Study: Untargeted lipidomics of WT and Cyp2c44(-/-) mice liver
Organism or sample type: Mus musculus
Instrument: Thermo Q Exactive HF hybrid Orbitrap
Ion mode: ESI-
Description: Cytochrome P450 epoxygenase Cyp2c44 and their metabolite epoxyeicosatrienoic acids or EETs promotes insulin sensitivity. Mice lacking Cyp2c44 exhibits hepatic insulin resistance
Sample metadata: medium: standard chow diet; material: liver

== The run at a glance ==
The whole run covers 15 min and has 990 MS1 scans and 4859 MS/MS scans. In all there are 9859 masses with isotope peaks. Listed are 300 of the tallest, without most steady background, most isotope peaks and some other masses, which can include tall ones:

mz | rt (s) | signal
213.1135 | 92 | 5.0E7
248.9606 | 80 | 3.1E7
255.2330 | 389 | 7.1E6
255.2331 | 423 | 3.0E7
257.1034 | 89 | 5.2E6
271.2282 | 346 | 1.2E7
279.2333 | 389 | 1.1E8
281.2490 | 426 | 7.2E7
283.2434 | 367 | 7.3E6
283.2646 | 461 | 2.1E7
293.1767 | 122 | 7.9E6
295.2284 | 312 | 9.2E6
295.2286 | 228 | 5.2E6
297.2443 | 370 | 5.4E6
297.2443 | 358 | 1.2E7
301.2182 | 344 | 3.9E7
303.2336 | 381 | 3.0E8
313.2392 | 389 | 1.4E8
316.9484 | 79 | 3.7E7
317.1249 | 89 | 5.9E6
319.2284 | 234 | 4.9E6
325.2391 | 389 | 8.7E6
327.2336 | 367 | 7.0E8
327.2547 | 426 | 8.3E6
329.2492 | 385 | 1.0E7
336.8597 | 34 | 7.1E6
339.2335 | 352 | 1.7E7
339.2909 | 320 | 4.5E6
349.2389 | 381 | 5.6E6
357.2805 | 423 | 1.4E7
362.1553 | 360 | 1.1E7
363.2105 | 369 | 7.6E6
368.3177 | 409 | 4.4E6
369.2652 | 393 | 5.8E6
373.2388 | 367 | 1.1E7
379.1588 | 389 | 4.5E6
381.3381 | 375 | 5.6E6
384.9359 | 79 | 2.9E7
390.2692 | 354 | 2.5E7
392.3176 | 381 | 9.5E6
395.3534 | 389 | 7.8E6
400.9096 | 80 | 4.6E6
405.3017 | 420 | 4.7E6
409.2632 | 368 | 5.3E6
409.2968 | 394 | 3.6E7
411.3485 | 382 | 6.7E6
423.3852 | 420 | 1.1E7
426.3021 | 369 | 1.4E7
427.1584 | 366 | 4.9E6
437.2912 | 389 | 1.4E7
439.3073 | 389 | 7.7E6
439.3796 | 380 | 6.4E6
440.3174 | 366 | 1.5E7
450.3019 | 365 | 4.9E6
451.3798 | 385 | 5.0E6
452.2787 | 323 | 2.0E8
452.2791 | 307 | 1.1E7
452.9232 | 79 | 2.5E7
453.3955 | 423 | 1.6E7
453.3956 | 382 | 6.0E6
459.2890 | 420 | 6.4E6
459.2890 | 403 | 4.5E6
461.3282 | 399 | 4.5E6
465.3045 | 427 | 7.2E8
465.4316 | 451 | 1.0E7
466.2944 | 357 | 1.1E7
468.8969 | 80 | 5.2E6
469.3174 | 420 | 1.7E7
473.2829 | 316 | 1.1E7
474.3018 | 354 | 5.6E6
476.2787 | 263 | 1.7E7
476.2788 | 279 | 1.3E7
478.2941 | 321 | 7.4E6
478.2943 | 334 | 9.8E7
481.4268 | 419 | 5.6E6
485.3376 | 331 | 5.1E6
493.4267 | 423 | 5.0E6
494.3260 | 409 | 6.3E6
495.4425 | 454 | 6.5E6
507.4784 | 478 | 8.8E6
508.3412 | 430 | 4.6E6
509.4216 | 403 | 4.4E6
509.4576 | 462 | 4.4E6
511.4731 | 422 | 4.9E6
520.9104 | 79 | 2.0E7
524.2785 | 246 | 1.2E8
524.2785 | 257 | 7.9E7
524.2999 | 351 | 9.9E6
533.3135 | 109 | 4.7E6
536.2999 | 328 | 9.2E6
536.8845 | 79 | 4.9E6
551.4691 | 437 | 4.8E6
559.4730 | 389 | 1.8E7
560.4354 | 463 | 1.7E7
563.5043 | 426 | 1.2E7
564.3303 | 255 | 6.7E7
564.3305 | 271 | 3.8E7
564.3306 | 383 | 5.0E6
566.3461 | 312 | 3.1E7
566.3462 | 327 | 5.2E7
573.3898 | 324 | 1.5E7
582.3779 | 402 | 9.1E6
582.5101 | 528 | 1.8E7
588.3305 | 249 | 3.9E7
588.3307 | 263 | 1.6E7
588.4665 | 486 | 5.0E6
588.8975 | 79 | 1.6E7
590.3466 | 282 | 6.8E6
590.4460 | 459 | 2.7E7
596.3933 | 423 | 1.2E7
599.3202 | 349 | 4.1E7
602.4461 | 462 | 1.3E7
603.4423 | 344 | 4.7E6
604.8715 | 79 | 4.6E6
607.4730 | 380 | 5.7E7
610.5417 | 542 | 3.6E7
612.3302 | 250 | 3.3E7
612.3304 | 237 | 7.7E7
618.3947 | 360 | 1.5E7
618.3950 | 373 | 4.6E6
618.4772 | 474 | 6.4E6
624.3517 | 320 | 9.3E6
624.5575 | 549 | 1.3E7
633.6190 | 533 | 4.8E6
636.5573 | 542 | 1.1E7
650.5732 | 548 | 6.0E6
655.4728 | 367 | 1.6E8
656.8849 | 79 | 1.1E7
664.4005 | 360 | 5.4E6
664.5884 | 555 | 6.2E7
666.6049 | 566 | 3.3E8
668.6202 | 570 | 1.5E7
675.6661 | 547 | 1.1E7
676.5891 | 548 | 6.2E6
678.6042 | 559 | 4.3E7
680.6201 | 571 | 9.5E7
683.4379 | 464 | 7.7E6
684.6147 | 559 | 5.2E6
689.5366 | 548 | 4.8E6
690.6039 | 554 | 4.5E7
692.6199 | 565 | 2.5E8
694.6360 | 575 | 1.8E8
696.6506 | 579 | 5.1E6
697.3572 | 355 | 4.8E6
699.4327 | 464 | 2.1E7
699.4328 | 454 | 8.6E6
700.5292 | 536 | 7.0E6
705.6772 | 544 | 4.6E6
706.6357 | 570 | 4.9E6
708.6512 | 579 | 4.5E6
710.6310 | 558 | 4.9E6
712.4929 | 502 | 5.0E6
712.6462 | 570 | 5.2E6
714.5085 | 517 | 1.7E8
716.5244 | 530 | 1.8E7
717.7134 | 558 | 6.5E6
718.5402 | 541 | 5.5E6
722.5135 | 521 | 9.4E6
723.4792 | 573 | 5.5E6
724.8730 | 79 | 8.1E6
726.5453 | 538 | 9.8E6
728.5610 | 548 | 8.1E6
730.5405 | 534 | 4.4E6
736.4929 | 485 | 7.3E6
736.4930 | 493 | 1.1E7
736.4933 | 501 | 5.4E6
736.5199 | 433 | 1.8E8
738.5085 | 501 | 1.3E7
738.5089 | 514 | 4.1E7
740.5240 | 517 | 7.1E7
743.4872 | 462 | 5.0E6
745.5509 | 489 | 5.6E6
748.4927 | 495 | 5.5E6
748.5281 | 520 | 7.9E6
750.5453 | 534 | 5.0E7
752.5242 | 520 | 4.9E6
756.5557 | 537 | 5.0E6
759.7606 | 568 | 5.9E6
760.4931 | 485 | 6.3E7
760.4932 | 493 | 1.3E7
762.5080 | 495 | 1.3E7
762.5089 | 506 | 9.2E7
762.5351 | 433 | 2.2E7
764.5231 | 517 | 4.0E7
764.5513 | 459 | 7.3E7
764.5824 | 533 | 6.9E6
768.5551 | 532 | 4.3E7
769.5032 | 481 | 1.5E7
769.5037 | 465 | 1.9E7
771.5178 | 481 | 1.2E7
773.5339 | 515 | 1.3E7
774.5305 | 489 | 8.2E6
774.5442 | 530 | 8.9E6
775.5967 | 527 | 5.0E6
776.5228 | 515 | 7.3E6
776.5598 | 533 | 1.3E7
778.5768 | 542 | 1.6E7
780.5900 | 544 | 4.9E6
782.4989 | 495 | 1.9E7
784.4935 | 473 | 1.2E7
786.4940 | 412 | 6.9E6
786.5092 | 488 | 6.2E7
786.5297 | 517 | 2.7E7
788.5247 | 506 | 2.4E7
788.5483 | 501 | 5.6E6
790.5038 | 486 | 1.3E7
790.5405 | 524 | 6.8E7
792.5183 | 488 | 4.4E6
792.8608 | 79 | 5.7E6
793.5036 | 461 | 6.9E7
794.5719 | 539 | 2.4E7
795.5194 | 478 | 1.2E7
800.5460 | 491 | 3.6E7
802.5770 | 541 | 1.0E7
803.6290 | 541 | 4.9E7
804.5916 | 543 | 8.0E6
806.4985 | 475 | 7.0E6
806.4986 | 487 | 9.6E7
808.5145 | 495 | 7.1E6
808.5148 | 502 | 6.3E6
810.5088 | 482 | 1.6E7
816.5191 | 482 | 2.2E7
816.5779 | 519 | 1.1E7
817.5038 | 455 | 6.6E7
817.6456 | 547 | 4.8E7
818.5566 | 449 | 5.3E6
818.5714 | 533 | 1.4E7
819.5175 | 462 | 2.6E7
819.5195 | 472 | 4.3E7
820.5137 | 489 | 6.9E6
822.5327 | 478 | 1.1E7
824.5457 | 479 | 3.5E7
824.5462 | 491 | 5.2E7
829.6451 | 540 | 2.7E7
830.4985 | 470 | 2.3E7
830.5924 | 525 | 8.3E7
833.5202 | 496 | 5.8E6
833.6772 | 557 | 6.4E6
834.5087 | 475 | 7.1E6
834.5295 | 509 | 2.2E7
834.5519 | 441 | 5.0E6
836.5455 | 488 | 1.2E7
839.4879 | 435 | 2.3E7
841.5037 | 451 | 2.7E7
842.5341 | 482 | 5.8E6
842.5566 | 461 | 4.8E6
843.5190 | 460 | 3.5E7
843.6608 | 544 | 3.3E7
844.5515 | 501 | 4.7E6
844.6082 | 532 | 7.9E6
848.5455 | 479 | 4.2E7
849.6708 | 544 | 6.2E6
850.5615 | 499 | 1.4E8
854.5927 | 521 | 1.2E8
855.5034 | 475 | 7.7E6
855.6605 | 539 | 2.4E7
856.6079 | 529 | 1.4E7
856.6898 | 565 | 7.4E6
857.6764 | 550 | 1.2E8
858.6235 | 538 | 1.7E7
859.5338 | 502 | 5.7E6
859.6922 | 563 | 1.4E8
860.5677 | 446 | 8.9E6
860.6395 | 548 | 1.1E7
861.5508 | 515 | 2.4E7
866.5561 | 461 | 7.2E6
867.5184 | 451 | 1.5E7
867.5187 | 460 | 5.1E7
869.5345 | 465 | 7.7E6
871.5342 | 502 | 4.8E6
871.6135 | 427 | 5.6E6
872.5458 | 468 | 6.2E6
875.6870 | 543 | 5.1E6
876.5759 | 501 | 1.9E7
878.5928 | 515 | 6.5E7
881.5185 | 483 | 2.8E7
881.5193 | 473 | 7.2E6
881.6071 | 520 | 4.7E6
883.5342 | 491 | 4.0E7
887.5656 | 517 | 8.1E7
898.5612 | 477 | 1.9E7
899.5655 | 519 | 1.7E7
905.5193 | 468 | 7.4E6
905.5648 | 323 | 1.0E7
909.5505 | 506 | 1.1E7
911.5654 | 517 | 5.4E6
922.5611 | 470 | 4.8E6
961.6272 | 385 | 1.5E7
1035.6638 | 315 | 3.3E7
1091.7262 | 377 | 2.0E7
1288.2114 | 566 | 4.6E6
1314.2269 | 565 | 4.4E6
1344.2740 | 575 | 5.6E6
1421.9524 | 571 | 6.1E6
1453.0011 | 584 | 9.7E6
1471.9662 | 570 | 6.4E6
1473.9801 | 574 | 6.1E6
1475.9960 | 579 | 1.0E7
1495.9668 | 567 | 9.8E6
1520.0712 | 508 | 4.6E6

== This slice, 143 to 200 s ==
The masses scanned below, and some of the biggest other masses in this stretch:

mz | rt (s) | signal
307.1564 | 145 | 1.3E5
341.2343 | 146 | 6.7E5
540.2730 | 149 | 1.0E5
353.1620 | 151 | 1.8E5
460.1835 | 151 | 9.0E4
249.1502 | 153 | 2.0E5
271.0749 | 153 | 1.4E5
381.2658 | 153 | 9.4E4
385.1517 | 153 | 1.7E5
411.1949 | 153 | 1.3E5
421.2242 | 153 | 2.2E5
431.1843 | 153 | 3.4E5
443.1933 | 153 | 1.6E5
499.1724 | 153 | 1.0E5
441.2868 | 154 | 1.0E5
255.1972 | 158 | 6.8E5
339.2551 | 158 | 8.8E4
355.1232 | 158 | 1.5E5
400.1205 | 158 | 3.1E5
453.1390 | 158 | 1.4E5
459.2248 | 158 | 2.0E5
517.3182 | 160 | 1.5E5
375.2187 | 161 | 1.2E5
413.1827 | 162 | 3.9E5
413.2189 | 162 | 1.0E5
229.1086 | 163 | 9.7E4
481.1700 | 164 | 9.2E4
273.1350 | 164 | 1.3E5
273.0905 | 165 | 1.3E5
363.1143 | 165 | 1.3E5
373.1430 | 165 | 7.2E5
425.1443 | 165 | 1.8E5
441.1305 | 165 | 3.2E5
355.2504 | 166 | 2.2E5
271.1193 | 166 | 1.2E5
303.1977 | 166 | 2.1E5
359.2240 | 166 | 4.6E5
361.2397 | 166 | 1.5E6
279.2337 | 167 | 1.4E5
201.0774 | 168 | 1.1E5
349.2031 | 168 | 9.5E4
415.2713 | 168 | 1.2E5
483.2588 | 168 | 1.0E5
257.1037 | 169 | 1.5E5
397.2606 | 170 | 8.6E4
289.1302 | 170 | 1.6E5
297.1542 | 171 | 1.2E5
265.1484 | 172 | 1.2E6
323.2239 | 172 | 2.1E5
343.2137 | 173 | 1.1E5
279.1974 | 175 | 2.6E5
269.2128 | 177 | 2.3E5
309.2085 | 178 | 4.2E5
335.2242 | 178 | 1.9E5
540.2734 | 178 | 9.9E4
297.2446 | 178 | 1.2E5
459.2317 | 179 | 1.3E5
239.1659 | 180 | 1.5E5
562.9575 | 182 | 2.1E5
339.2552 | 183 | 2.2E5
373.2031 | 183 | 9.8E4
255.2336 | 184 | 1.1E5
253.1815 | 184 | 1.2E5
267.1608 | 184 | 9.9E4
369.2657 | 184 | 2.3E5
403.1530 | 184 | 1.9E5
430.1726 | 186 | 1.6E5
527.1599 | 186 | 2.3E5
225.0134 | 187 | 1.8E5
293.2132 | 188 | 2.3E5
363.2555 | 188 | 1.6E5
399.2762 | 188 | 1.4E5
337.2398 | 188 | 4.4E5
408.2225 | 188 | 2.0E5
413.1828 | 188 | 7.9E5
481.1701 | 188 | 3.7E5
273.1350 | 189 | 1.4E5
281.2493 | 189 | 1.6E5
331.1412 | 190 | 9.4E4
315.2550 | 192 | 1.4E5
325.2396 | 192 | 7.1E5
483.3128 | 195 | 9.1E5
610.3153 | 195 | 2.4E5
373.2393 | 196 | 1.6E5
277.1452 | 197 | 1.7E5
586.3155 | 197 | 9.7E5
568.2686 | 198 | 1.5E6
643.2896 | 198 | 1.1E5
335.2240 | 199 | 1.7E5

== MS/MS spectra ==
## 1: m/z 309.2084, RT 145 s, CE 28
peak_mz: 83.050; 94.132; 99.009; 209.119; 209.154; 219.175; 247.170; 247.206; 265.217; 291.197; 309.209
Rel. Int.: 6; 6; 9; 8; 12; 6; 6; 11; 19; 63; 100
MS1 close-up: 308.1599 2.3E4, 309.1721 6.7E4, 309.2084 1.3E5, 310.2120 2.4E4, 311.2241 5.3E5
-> Composition C18H29O4-; not identified further.
Assigned peaks:
83.050: C5H7O-
99.009: C4H3O3-
209.119: C12H17O3- (loss of C6H12O)
209.154: C13H21O2- (loss of C5H8O2)
219.175: C15H23O- (loss of C3H6O3)
265.217: C17H29O2- (loss of CO2)
291.197: C18H27O3- (loss of H2O)
309.209: precursor

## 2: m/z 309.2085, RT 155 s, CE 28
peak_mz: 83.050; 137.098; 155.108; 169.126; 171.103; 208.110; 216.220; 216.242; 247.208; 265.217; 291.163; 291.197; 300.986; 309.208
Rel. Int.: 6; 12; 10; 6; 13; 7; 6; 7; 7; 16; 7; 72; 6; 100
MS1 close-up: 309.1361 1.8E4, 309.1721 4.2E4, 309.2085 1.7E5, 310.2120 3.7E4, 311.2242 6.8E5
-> Composition C18H29O4-; not identified further.
Assigned peaks:
83.050: C5H7O-
137.098: C9H13O- (loss of C9H16O3)
155.108: C9H15O2- (loss of C9H14O2)
171.103: C9H15O3- (loss of C9H14O)
247.208: C17H27O- (loss of CH2O3)
265.217: C17H29O2- (loss of CO2)
291.197: C18H27O3- (loss of H2O)
309.208: precursor

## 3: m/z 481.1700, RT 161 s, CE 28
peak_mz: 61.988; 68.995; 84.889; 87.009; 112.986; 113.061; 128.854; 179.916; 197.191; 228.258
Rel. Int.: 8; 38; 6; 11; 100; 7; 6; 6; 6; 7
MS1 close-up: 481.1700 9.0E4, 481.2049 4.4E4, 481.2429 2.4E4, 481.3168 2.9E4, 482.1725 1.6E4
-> Fragments with one fitting formula: 113.061 C6H9O2-, 87.009 C3H3O3-. The spectrum may be mixed.

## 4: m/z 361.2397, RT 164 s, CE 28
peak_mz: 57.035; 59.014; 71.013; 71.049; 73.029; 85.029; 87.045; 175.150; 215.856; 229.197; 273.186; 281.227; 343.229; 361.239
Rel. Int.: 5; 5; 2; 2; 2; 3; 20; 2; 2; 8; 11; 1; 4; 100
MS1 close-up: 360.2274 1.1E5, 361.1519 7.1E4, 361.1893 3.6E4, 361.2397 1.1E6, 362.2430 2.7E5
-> Lipid FA 22:5;O2 (C22H34O4, [M-H]-), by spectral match.
Assigned peaks:
57.035: C3H5O-
59.014: C2H3O2-
71.013: C3H3O2-
71.049: C4H7O-
73.029: C3H5O2-
85.029: C4H5O2-
87.045: C4H7O2-
175.150: C13H19- (loss of C9H14O4)
229.197: C17H25- (loss of C5H8O4)
273.186: C18H25O2- (loss of C4H8O2)
281.227: C21H29- (loss of CH4O4)
343.229: C22H31O3- (loss of H2O)
361.239: precursor

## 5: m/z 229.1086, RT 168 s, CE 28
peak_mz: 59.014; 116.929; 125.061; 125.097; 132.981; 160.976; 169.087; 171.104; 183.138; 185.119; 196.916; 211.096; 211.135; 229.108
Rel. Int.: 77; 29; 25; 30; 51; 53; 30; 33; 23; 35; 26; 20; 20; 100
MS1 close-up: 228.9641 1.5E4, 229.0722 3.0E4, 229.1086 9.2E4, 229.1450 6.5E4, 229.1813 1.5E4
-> Tentative composition C11H17O5-. The spectrum may be mixed.

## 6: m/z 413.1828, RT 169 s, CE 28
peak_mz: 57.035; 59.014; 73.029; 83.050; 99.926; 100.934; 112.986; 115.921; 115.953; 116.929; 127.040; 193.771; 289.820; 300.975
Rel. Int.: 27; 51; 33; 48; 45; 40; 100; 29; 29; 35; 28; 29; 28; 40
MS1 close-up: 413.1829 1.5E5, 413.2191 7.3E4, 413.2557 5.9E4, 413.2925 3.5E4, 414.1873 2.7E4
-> Fragments with one fitting formula: 127.040 C6H7O3-, 59.014 C2H3O2-, 57.035 C3H5O-. The spectrum may be mixed.

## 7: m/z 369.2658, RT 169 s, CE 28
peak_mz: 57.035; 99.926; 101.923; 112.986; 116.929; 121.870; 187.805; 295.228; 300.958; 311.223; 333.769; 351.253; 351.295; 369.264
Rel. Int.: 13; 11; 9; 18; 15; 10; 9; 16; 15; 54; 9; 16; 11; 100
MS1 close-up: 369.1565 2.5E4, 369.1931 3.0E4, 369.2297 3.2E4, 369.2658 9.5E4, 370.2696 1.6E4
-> Tentative composition C21H37O5-. The spectrum may be mixed.

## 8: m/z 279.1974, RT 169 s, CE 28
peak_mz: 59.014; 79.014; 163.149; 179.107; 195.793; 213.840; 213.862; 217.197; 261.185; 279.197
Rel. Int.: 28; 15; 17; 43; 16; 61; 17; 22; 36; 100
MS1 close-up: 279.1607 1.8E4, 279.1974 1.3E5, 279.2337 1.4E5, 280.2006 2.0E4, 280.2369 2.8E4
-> Composition C17H27O3-; not identified further. The spectrum may be mixed.

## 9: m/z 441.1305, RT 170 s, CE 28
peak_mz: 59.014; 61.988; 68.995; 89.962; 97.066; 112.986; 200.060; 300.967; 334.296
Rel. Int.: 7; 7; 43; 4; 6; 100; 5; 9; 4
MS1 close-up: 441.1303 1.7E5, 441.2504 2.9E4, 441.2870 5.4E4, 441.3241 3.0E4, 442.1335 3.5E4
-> Fragments with one fitting formula: 97.066 C6H9O-, 59.014 C2H3O2-. The spectrum may be mixed.

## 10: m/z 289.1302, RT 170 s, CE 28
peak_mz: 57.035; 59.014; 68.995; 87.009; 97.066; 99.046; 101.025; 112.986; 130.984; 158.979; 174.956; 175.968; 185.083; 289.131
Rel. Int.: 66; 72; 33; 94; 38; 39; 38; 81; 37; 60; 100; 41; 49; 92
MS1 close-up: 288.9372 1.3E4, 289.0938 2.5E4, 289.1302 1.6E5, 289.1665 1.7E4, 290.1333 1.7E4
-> Likely magnesium adduct ion: MgC12H24NO3Cl-.

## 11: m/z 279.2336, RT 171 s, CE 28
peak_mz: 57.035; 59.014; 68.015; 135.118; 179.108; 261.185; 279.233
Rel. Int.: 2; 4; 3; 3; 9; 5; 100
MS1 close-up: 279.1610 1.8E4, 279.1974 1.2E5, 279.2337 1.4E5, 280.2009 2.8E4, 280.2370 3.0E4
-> Likely formula C18H32O2 ([M-H]-, ion C18H31O2-).
Assigned peaks:
57.035: C3H5O-
59.014: C2H3O2-
135.118: C10H15- (loss of C8H16O2)
179.108: C11H15O2- (loss of C7H16)
279.233: precursor

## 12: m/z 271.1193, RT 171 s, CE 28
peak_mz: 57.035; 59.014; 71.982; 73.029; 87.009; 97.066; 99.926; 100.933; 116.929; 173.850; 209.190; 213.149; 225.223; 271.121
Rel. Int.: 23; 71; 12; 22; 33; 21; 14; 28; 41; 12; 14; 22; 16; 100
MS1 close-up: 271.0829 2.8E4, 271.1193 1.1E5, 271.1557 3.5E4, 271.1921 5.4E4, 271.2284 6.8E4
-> Tentative composition C13H19O6-. The spectrum may be mixed.
Assigned peaks:
57.035: C3H5O-
59.014: C2H3O2-
73.029: C3H5O2- (loss of C10H14O4)
87.009: C3H3O3- (loss of C10H16O3)
97.066: C6H9O- (loss of C7H10O5)
271.121: precursor

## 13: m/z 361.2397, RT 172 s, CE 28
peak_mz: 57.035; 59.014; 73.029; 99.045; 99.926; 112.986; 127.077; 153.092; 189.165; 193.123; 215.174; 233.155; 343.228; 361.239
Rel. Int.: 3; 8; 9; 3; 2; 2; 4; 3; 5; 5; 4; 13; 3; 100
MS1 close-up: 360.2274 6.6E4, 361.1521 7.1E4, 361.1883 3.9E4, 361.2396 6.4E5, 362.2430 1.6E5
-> Tentatively the lipid FA 22:5;O2 (C22H34O4, [M-H]-).
Assigned peaks:
57.035: C3H5O-
59.014: C2H3O2-
73.029: C3H5O2-
99.045: C5H7O2-
127.077: C7H11O2-
153.092: C9H13O2-
189.165: C14H21- (loss of C8H12O4)
193.123: C12H17O2- (loss of C10H16O2)
233.155: C15H21O2- (loss of C7H12O2)
343.228: C22H31O3- (loss of H2O)
361.239: precursor

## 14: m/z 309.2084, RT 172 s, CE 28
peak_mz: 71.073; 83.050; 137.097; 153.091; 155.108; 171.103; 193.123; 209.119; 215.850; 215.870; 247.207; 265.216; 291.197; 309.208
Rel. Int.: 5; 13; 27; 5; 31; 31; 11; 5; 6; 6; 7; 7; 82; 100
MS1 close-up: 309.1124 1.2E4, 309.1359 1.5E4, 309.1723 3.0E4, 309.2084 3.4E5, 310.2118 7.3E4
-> Composition C18H29O4-; not identified further. Likely class: Fatty Acyls.
Assigned peaks:
83.050: C5H7O-
137.097: C9H13O- (loss of C9H16O3)
155.108: C9H15O2- (loss of C9H14O2)
171.103: C9H15O3- (loss of C9H14O)
193.123: C12H17O2- (loss of C6H12O2)
209.119: C12H17O3- (loss of C6H12O)
247.207: C17H27O- (loss of CH2O3)
291.197: C18H27O3- (loss of H2O)
309.208: precursor

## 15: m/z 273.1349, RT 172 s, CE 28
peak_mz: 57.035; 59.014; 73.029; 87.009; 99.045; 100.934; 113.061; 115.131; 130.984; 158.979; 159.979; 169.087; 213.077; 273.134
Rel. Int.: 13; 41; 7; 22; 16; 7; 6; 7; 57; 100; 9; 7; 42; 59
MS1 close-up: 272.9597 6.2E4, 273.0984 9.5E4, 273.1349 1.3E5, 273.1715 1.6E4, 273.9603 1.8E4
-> Composition C13H21O6-; not identified further. Another ion of the same compound would help confirm this. The spectrum may be mixed.

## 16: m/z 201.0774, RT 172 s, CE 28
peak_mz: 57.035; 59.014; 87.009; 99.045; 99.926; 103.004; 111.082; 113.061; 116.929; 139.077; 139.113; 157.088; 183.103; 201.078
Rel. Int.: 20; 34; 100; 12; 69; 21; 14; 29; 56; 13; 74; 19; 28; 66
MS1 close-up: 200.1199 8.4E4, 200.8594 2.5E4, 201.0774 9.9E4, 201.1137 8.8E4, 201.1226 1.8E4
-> Tentative composition C9H13O5-. The call may need more than this one scan. The spectrum may be mixed.
Assigned peaks:
57.035: C3H5O- (loss of C6H8O4)
59.014: C2H3O2- (loss of C7H10O3)
87.009: C3H3O3- (loss of C6H10O2)
99.045: C5H7O2- (loss of C4H6O3)
103.004: C3H3O4- (loss of C6H10O)
111.082: C7H11O- (loss of C2H2O4)
113.061: C6H9O2- (loss of C3H4O3)
139.077: C8H11O2- (loss of CH2O3)
157.088: C8H13O3- (loss of CO2)
201.078: precursor

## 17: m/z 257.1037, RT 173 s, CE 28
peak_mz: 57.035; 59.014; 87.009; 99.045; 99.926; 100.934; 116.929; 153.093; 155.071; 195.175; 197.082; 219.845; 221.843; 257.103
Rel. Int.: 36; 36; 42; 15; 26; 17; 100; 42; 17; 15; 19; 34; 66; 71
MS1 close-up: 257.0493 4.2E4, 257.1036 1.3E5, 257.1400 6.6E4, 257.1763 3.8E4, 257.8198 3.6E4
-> Tentative composition C12H17O6-. This scan alone may not settle the call. The spectrum may be mixed.
Assigned peaks:
57.035: C3H5O-
59.014: C2H3O2- (loss of C10H14O4)
87.009: C3H3O3- (loss of C9H14O3)
99.045: C5H7O2- (loss of C7H10O4)
153.093: C9H13O2- (loss of C3H4O4)
155.071: C8H11O3- (loss of C4H6O3)
197.082: C10H13O4- (loss of C2H4O2)
257.103: precursor

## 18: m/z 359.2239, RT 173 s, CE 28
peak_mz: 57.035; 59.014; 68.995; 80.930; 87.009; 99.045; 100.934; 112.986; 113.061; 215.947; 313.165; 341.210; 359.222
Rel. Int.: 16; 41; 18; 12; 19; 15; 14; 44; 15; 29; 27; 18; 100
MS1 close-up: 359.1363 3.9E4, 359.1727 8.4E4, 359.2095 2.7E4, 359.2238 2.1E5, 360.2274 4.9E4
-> Composition C22H31O4-; not identified further. This scan alone may not settle the call.

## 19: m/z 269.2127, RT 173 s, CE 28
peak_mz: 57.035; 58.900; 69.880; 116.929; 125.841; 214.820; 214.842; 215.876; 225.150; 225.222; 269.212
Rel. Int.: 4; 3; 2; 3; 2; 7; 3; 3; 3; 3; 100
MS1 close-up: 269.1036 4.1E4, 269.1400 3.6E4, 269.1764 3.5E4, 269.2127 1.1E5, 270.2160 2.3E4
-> Tentative composition C16H29O3-. The spectrum may be mixed.

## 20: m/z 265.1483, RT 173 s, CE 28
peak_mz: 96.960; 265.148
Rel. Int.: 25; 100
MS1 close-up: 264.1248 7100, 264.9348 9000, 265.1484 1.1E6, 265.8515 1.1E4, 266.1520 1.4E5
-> [M-H]- of C12H26O4S: Dodecyl sulfate, CCCCCCCCCCCCOS(=O)(=O)O, or an isomer much like it.
Assigned peaks:
96.960: HO4S- (loss of C12H24)
265.148: precursor

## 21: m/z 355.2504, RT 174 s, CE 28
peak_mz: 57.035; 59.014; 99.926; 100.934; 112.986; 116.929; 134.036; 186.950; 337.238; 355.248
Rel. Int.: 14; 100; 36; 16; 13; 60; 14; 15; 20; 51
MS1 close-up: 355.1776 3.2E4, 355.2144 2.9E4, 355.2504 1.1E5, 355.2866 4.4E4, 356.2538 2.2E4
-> Tentative composition C20H35O5-. This scan alone may not settle the call. The spectrum may be mixed.

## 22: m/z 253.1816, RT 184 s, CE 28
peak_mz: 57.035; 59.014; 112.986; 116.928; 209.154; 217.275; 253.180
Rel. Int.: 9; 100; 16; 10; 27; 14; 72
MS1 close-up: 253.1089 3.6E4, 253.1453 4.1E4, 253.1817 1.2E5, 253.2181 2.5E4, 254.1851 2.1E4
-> Composition C15H25O3-; not identified further.
Assigned peaks:
57.035: C3H5O- (loss of C12H20O2)
59.014: C2H3O2- (loss of C13H22O)
209.154: C13H21O2- (loss of C2H4O)
253.180: precursor

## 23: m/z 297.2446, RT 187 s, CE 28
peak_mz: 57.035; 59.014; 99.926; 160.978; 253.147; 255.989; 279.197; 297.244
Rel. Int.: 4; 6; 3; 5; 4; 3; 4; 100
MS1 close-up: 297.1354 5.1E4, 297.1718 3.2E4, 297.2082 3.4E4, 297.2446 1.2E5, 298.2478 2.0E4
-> Tentative composition C18H33O3-. The spectrum may be mixed.

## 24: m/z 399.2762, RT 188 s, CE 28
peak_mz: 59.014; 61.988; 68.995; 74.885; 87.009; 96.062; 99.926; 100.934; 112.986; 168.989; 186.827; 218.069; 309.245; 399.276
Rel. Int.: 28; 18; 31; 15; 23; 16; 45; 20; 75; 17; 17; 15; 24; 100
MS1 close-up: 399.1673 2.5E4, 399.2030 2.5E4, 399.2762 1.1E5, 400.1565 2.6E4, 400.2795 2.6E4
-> Tentative composition C22H39O6-. Another ion of the same compound would help confirm this. Much of the strong signal is not assigned to this ion. The spectrum may be mixed.

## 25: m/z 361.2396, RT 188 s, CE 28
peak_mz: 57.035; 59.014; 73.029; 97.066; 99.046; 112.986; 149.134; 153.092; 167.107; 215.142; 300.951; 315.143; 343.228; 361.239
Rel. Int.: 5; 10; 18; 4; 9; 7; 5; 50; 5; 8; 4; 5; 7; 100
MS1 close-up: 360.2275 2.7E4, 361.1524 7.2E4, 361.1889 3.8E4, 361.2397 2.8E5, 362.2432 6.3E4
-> Likely formula C22H34O4 ([M-H]-, ion C22H33O4-). Likely class: Fatty Acyls.
Assigned peaks:
57.035: C3H5O-
59.014: C2H3O2-
73.029: C3H5O2-
97.066: C6H9O-
99.046: C5H7O2-
149.134: C11H17-
153.092: C9H13O2-
167.107: C10H15O2- (loss of C12H18O2)
343.228: C22H31O3- (loss of H2O)
361.239: precursor

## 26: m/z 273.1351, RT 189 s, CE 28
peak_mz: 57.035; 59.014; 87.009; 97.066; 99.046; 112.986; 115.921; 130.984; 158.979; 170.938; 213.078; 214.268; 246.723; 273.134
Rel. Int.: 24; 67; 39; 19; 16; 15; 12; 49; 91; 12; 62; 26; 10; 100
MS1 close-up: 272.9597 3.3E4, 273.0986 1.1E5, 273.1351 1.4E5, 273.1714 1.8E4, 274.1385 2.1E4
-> Composition C13H21O6-; not identified further. This scan alone may not settle the call. The spectrum may be mixed.

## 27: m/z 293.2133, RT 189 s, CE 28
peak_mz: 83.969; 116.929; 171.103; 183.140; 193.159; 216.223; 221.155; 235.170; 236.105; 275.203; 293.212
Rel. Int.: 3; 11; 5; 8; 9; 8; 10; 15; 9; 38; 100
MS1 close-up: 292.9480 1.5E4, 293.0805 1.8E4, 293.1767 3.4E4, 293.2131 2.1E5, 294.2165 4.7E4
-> Likely formula C18H30O3 ([M-H]-, ion C18H29O3-).
Assigned peaks:
171.103: C9H15O3- (loss of C9H14)
193.159: C13H21O- (loss of C5H8O2)
221.155: C14H21O2- (loss of C4H8O)
235.170: C15H23O2- (loss of C3H6O)
275.203: C18H27O2- (loss of H2O)
293.212: precursor

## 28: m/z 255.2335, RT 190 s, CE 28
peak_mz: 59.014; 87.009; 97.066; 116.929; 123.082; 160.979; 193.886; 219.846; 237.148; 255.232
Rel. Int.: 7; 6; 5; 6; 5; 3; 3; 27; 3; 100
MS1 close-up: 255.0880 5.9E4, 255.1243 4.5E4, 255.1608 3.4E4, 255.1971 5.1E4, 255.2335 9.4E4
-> Tentative composition C16H31O2-. The spectrum may be mixed.

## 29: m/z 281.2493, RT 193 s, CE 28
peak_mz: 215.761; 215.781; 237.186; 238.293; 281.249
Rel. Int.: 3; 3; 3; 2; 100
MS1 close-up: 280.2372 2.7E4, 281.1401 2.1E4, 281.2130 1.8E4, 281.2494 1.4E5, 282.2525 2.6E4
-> Composition C18H33O2-; not identified further.

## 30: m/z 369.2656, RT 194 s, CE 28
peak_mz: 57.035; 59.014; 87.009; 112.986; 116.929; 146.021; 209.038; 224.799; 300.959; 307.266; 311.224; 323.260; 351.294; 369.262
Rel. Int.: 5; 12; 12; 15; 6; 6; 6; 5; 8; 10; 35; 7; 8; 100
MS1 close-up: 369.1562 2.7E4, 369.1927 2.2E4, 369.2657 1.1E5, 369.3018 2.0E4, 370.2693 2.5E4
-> Fragments with one fitting formula: 87.009 C3H3O3-, 59.014 C2H3O2-, 57.035 C3H5O-. The spectrum may be mixed.

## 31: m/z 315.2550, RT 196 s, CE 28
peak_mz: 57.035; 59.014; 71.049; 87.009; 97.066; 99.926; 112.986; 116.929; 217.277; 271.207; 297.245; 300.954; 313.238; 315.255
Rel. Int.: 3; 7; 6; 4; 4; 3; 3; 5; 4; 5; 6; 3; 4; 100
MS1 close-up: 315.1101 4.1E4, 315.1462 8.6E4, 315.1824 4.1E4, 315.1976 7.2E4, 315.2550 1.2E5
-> Likely formula C18H36O4 ([M-H]-, ion C18H35O4-). The spectrum may be mixed.

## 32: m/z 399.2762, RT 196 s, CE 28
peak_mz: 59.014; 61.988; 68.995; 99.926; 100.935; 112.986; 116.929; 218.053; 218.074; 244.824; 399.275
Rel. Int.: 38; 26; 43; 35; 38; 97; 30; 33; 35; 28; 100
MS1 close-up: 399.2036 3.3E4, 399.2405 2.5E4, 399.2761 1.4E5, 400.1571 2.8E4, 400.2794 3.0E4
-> Composition C22H39O6-; not identified further. Another ion of the same compound would help confirm this. Much of the strong signal is not assigned to this ion.

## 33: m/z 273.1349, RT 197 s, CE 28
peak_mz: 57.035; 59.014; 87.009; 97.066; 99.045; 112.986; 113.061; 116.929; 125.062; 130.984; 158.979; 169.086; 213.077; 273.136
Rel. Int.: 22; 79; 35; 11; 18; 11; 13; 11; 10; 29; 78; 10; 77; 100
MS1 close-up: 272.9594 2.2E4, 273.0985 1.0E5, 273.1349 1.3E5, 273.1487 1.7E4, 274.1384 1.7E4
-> Tentative composition C13H21O6-. The spectrum may be mixed.
Assigned peaks:
57.035: C3H5O-
59.014: C2H3O2-
87.009: C3H3O3- (loss of C10H18O3)
97.066: C6H9O- (loss of C7H12O5)
99.045: C5H7O2- (loss of C8H14O4)
113.061: C6H9O2- (loss of C7H12O4)
125.062: C7H9O2- (loss of C6H12O4)
213.077: C10H13O5- (loss of C3H8O)
273.136: precursor

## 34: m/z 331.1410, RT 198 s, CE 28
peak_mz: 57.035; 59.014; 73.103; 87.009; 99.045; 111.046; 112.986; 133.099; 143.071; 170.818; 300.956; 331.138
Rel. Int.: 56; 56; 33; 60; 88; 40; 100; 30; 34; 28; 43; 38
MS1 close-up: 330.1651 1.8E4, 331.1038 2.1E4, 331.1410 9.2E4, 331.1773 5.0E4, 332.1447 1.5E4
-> Tentative composition C15H23O8-. The call may need more than this one scan. The spectrum may be mixed.
Assigned peaks:
57.035: C3H5O-
59.014: C2H3O2-
73.103: C5H13-
87.009: C3H3O3-
99.045: C5H7O2-
111.046: C6H7O2-
143.071: C7H11O3- (loss of C8H12O5)
331.138: precursor

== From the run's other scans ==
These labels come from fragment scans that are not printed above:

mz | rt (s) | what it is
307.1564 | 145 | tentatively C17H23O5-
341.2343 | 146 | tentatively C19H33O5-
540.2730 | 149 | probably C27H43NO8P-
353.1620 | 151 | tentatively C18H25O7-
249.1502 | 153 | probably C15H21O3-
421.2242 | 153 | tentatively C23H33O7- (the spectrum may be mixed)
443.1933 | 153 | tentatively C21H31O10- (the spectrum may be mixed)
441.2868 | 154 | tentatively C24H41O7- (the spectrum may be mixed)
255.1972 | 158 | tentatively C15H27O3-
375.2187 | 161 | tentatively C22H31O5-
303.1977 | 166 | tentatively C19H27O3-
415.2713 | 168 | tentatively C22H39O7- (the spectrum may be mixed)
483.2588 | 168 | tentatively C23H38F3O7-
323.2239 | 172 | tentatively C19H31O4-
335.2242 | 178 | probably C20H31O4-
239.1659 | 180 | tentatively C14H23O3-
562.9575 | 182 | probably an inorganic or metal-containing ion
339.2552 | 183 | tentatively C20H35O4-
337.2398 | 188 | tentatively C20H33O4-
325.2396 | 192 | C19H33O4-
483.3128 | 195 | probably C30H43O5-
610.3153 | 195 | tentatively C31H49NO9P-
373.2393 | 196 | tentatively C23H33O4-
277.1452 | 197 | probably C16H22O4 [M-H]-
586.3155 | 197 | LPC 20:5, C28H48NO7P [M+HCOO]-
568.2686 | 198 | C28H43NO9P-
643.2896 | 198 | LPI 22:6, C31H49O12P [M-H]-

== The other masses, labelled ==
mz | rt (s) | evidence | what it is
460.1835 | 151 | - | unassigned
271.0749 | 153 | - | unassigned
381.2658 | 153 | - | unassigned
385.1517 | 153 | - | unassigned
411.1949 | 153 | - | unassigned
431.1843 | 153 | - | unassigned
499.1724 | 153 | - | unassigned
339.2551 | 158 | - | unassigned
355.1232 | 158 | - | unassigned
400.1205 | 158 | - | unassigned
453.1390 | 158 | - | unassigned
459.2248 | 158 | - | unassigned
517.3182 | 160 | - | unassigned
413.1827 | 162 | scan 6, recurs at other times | unassigned (perhaps background, or a peak's tail)
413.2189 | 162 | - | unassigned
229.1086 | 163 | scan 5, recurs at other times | tentatively C11H17O5- (the spectrum may be mixed) (perhaps background, or a peak's tail)
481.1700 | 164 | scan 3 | unassigned
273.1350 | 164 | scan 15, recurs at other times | probably C13H21O6- (the spectrum may be mixed) (perhaps background, or a peak's tail)
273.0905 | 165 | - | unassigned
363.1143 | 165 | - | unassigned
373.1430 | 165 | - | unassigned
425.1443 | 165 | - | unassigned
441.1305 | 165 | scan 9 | unassigned
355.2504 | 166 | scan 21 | tentatively C20H35O5- (the spectrum may be mixed)
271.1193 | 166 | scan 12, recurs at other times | tentatively C13H19O6- (the spectrum may be mixed) (perhaps background, or a peak's tail)
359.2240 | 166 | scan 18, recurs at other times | probably C22H31O4- (perhaps background, or a peak's tail)
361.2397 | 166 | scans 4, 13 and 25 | putatively FA 22:5;O2, C22H34O4 [M-H]-
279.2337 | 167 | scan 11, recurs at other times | probably C18H32O2 [M-H]- (perhaps background, or a peak's tail)
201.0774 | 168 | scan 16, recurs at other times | tentatively C9H13O5- (the spectrum may be mixed) (perhaps background, or a peak's tail)
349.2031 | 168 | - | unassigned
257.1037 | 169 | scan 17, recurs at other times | tentatively C12H17O6- (the spectrum may be mixed) (perhaps background, or a peak's tail)
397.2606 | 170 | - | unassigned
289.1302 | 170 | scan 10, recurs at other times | probably a magnesium adduct ion (perhaps background, or a peak's tail)
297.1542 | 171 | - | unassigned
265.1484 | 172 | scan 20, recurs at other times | Dodecyl sulfate or an isomer, C12H26O4S [M-H]-, usually a lab contaminant (perhaps background, or a peak's tail)
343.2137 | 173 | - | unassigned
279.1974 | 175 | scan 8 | probably C17H27O3- (the spectrum may be mixed)
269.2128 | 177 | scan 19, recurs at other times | tentatively C16H29O3- (the spectrum may be mixed) (perhaps background, or a peak's tail)
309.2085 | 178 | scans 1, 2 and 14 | C18H29O4-
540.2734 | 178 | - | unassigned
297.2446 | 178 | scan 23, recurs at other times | tentatively C18H33O3- (the spectrum may be mixed) (perhaps background, or a peak's tail)
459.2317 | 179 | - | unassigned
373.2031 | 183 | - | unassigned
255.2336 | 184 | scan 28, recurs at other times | tentatively C16H31O2- (the spectrum may be mixed) (perhaps background, or a peak's tail)
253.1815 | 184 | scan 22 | C15H25O3-
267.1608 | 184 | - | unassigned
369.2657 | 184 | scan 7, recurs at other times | tentatively C21H37O5- (the spectrum may be mixed) (perhaps background, or a peak's tail)
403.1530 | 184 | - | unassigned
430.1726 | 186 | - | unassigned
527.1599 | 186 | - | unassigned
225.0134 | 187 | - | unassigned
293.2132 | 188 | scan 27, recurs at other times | probably C18H30O3 [M-H]- (perhaps background, or a peak's tail)
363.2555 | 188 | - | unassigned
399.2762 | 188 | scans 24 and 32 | tentatively C22H39O6- (the spectrum may be mixed)
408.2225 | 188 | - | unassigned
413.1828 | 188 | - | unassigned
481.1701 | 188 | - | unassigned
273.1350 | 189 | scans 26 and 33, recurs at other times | probably C13H21O6- (the spectrum may be mixed) (perhaps background, or a peak's tail)
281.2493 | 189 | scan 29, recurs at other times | probably C18H33O2- (perhaps background, or a peak's tail)
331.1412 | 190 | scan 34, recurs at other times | tentatively C15H23O8- (the spectrum may be mixed) (perhaps background, or a peak's tail)
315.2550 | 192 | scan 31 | probably C18H36O4 [M-H]- (the spectrum may be mixed)
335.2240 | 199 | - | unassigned